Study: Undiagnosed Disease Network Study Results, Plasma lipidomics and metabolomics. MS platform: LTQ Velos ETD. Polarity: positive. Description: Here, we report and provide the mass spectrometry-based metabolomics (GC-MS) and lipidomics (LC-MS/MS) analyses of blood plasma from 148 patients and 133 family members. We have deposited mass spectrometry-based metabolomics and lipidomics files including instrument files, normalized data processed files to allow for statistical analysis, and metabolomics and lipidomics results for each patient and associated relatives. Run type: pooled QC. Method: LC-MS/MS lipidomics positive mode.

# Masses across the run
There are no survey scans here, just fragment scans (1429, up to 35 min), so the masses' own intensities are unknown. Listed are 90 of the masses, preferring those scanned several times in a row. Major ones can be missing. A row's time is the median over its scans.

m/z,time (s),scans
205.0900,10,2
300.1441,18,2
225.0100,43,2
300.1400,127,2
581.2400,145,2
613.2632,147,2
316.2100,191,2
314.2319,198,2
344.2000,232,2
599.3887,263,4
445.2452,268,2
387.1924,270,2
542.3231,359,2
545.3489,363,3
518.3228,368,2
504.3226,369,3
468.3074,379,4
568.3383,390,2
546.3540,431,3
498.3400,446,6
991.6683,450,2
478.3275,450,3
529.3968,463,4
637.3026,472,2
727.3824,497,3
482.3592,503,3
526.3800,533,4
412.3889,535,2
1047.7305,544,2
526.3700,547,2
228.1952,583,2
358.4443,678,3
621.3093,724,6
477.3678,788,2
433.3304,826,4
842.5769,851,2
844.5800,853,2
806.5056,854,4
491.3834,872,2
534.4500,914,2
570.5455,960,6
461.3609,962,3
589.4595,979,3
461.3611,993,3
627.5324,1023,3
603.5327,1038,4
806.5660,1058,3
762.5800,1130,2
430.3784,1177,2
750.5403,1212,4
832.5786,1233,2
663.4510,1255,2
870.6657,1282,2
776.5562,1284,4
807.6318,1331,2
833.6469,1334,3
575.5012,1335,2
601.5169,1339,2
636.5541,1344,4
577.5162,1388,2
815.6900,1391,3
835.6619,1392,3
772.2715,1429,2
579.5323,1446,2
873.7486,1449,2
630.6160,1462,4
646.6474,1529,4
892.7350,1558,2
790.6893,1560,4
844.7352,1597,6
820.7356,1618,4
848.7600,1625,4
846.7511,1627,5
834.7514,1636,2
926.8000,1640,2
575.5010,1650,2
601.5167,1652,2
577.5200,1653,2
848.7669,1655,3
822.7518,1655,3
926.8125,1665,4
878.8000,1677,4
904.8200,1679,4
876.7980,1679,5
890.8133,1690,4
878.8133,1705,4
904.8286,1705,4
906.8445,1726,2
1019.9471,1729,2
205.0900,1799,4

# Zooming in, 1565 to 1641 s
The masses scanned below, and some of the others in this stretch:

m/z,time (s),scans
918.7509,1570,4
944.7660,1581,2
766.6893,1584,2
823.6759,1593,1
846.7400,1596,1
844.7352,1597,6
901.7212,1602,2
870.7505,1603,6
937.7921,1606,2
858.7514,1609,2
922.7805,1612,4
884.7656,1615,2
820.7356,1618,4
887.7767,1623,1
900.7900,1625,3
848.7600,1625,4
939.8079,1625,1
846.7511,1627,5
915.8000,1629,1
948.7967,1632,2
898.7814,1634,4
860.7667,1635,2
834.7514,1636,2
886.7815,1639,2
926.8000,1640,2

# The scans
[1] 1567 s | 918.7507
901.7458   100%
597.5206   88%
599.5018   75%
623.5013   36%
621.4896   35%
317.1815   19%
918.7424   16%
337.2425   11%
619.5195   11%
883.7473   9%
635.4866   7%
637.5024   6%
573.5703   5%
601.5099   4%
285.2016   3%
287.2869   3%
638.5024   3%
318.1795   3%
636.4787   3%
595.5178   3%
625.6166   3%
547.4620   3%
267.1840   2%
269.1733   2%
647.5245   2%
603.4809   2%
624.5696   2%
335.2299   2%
triacylglycerol; TG 56:9; C59H96O6; [M+NH4]+.
Annotated peaks:
- 623.5013 C41H67O4+
- 621.4896 C41H65O4+
- 619.5195 C38H69NO5+•
- 599.5018 C39H67O4+
- 597.5206 C40H69O3+

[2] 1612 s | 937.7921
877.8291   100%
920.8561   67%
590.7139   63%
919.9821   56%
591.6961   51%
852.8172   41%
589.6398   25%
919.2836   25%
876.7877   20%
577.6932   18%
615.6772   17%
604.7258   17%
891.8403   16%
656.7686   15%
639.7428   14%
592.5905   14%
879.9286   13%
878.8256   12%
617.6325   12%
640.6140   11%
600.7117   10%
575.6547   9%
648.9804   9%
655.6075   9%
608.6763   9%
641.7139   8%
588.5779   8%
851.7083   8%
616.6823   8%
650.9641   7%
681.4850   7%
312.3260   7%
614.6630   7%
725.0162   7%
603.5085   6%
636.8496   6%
Tentative composition C59H105N2O6+. Another ion of the same compound would help confirm this.

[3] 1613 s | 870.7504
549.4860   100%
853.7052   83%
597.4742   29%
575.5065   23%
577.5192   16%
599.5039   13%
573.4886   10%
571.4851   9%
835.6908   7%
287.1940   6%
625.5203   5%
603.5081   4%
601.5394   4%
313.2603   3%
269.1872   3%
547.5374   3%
Ion formula C55H100NO6+; adduct and structure open. (p = 1.00).
Annotated peaks:
- 625.5203 C41H69O4+
- 599.5039 C39H67O4+
- 597.4742 C38H63NO4+•
- 577.5192 C37H69O4+
- 573.4886 C37H65O4+
- 549.4860 C35H65O4+

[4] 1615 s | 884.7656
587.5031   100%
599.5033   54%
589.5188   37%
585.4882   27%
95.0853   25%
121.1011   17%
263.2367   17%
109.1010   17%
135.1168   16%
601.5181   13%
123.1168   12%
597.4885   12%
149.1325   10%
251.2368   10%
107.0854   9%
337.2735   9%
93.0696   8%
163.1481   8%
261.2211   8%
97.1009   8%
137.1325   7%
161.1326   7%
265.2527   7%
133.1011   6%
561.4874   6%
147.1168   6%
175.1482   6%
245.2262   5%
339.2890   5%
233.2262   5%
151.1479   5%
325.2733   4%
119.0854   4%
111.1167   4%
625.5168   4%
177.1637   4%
triacylglycerol; TG 53:5; C56H98O6; [M+NH4]+.
Annotated peaks:
- 625.5168 C41H69O4+
- 601.5181 C39H69O4+
- 599.5033 C39H67O4+
- 597.4885 C39H65O4+
- 589.5188 C38H69O4+
- 587.5031 C38H67O4+
- 585.4882 C38H65O4+
- 561.4874 C36H65O4+
- 339.2890 C21H39O3+
- 337.2735 C21H37O3+
- 325.2733 C20H37O3+
- 265.2527 C18H33O+
- 263.2367 C18H31O+
- 261.2211 C18H29O+
- 251.2368 C17H31O+
- 245.2262 C18H29+
- 233.2262 C17H29+
- 175.1482 C13H19+
- 163.1481 C12H19+
- 161.1326 C12H17+
- 151.1479 C11H19+
- 149.1325 C11H17+
- 147.1168 C11H15+
- 137.1325 C10H17+
- 135.1168 C10H15+
- 133.1011 C10H13+
- 123.1168 C9H15+
- 121.1011 C9H13+
- 119.0854 C9H11+
- 111.1167 C8H15+
- 109.1010 C8H13+
- 107.0854 C8H11+
- 97.1009 C7H13+
- 95.0853 C7H11+
- 93.0696 C7H9+

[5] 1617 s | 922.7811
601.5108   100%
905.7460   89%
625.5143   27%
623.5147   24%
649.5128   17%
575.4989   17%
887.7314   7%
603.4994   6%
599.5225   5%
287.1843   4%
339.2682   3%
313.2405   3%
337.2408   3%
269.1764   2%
Ion formula C59H104NO6+; adduct and structure open. This scan alone may not settle the call.

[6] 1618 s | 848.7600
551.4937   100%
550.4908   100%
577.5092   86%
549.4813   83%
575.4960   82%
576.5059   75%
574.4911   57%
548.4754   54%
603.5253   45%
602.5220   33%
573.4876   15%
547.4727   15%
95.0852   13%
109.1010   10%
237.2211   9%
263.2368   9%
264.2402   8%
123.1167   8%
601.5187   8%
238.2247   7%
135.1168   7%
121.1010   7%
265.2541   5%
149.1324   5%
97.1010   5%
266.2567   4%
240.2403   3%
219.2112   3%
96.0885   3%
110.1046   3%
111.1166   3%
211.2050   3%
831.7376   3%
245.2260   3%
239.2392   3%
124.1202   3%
Tentative composition C53H100NO6+. The selected precursor is its M+2 isotope peak.

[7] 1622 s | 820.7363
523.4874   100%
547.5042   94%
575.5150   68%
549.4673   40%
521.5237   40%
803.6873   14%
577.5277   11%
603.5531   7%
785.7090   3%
Tentative composition C51H98NO6+. Much of the strong signal is not assigned to this ion.

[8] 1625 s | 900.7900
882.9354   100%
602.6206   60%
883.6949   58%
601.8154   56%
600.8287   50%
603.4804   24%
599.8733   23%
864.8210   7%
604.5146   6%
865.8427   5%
Tentative composition C57H104NO6+. The selected precursor is its M+2 isotope peak.

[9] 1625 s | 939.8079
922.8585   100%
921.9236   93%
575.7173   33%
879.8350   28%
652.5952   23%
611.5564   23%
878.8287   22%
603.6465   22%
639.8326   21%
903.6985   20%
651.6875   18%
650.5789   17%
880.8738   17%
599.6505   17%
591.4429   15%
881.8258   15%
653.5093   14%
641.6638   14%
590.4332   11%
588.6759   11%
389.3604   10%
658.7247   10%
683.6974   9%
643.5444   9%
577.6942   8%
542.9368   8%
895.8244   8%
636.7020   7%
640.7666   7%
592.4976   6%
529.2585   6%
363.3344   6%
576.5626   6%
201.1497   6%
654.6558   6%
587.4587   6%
Tentative composition C59H107N2O6+. Another ion of the same compound would help confirm this.

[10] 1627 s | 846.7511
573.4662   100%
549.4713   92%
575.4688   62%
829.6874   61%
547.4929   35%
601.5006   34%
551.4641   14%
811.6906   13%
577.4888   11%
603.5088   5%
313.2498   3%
Tentative composition C53H100NO6+. This scan alone may not settle the call.

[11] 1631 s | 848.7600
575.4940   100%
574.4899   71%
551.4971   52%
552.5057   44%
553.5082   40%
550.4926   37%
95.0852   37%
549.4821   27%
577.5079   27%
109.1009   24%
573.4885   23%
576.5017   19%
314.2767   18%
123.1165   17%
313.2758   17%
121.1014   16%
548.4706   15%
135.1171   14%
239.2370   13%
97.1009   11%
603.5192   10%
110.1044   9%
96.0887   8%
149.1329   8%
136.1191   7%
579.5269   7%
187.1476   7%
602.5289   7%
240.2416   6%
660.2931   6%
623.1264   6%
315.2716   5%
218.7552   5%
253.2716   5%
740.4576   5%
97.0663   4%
Ion formula C53H100NO6+; adduct and structure open. The selected precursor is its M+2 isotope peak.

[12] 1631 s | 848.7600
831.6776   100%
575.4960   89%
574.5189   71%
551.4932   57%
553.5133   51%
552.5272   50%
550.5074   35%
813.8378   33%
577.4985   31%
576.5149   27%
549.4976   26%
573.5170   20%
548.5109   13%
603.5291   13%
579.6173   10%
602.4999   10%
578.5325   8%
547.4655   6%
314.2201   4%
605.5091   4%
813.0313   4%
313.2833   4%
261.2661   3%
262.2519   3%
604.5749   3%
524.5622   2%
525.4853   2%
Tentative composition C53H100NO6+. The selected precursor is its M+2 isotope peak.

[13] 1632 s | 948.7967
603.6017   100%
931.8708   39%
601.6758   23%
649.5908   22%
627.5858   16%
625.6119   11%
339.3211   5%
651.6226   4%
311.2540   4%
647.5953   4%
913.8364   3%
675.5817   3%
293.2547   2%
Ion formula C61H106NO6+; adduct and structure open. This scan alone may not settle the call.

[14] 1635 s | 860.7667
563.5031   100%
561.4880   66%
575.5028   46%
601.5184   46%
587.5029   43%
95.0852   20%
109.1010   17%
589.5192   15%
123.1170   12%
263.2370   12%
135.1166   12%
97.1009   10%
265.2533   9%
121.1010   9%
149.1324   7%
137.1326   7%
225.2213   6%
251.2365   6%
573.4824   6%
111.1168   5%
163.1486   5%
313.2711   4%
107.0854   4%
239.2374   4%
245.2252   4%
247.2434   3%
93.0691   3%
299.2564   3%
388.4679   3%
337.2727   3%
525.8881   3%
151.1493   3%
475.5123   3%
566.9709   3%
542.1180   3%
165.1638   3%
triacylglycerol; TG 51:3; C54H98O6; [M+NH4]+. Only the total of carbons and double bonds is known.
Annotated peaks:
- 601.5184 C39H69O4+
- 589.5192 C38H69O4+
- 587.5029 C38H67O4+
- 575.5028 C37H67O4+
- 563.5031 C36H67O4+
- 561.4880 C36H65O4+
- 265.2533 C18H33O+
- 263.2370 C18H31O+
- 251.2365 C17H31O+
- 225.2213 C15H29O+
- 163.1486 C12H19+
- 149.1324 C11H17+
- 137.1326 C10H17+
- 135.1166 C10H15+
- 123.1170 C9H15+
- 121.1010 C9H13+
- 111.1168 C8H15+
- 109.1010 C8H13+
- 97.1009 C7H13+
- 95.0852 C7H11+

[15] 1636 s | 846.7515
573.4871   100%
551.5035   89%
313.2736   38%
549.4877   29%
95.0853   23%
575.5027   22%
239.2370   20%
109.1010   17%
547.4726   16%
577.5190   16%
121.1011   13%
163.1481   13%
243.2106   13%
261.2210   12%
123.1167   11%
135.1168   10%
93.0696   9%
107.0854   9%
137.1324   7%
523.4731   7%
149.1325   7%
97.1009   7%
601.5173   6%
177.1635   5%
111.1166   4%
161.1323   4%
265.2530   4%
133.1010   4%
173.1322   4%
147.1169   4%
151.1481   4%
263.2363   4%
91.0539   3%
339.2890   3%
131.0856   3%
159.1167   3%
Level 3: TG 50:3 | C53H96O6 | [M+NH4]+.
Annotated peaks:
- 601.5173 C39H69O4+
- 577.5190 C37H69O4+
- 575.5027 C37H67O4+
- 573.4871 C37H65O4+
- 551.5035 C35H67O4+
- 549.4877 C35H65O4+
- 547.4726 C35H63O4+
- 523.4731 C33H63O4+
- 313.2736 C19H37O3+
- 265.2530 C18H33O+
- 261.2210 C18H29O+
- 243.2106 C18H27+
- 239.2370 C16H31O+
- 177.1635 C13H21+
- 173.1322 C13H17+
- 163.1481 C12H19+
- 161.1323 C12H17+
- 149.1325 C11H17+
- 137.1324 C10H17+
- 135.1168 C10H15+
- 133.1010 C10H13+
- 123.1167 C9H15+
- 121.1011 C9H13+
- 111.1166 C8H15+
- 109.1010 C8H13+
- 107.0854 C8H11+
- 97.1009 C7H13+
- 95.0853 C7H11+
- 93.0696 C7H9+

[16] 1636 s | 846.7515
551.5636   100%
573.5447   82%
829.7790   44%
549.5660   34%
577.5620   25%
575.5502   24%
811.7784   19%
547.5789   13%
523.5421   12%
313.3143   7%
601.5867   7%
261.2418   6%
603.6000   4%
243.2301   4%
Ion formula C53H100NO6+; adduct and structure open. This scan alone may not settle the call. (p = 0.98).
Annotated peaks:
- 573.5447 C35H73O5+
- 547.5789 C38H75O+
- 523.5421 C35H71O2+
- 261.2418 C15H33O3+

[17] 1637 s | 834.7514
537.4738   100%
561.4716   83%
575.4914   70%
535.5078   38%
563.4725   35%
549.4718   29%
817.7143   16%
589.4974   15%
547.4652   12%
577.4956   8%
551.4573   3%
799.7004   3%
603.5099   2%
Ion formula C52H100NO6+; adduct and structure open. (p = 0.91).
Annotated peaks:
- 575.4914 C36H65NO4+•
- 561.4716 C35H63NO4+•
- 549.4718 C34H63NO4+•
- 535.5078 C35H67O3+

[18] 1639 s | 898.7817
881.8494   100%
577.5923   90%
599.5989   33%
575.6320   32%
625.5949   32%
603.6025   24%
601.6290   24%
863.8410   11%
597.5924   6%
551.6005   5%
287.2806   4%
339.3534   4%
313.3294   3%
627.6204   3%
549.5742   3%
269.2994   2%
Tentative composition C57H104NO6+. (p = 0.70).
Annotated peaks:
- 625.5949 C43H77O2+
- 601.6290 C42H81O+
- 599.5989 C38H79O4+
- 577.5923 C39H77O2+

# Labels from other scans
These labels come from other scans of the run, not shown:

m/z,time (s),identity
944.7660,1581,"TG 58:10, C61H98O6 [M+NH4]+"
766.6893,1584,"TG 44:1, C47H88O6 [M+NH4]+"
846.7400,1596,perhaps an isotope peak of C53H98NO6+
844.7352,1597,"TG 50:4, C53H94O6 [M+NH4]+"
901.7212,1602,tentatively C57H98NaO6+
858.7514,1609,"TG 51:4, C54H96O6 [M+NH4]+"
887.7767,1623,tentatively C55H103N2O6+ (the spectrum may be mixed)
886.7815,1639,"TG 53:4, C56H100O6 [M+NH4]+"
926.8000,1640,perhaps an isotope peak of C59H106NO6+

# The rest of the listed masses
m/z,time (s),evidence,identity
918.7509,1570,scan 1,"TG 56:9, C59H96O6 [M+NH4]+"
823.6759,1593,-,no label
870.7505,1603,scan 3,C55H100NO6+
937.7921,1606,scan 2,tentatively C59H105N2O6+
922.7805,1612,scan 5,probably C59H104NO6+
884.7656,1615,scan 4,"TG 53:5, C56H98O6 [M+NH4]+"
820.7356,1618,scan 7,tentatively C51H98NO6+ (the spectrum may be mixed)
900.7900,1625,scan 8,perhaps an isotope peak of C57H104NO6+
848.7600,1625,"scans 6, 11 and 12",perhaps an isotope peak of C53H100NO6+
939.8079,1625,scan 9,tentatively C59H107N2O6+
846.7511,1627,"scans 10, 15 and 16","TG 50:3, C53H96O6 [M+NH4]+"
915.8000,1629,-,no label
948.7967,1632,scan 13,probably C61H106NO6+
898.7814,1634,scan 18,tentatively C57H104NO6+
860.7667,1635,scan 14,"TG 51:3, C54H98O6 [M+NH4]+"
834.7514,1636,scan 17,C52H100NO6+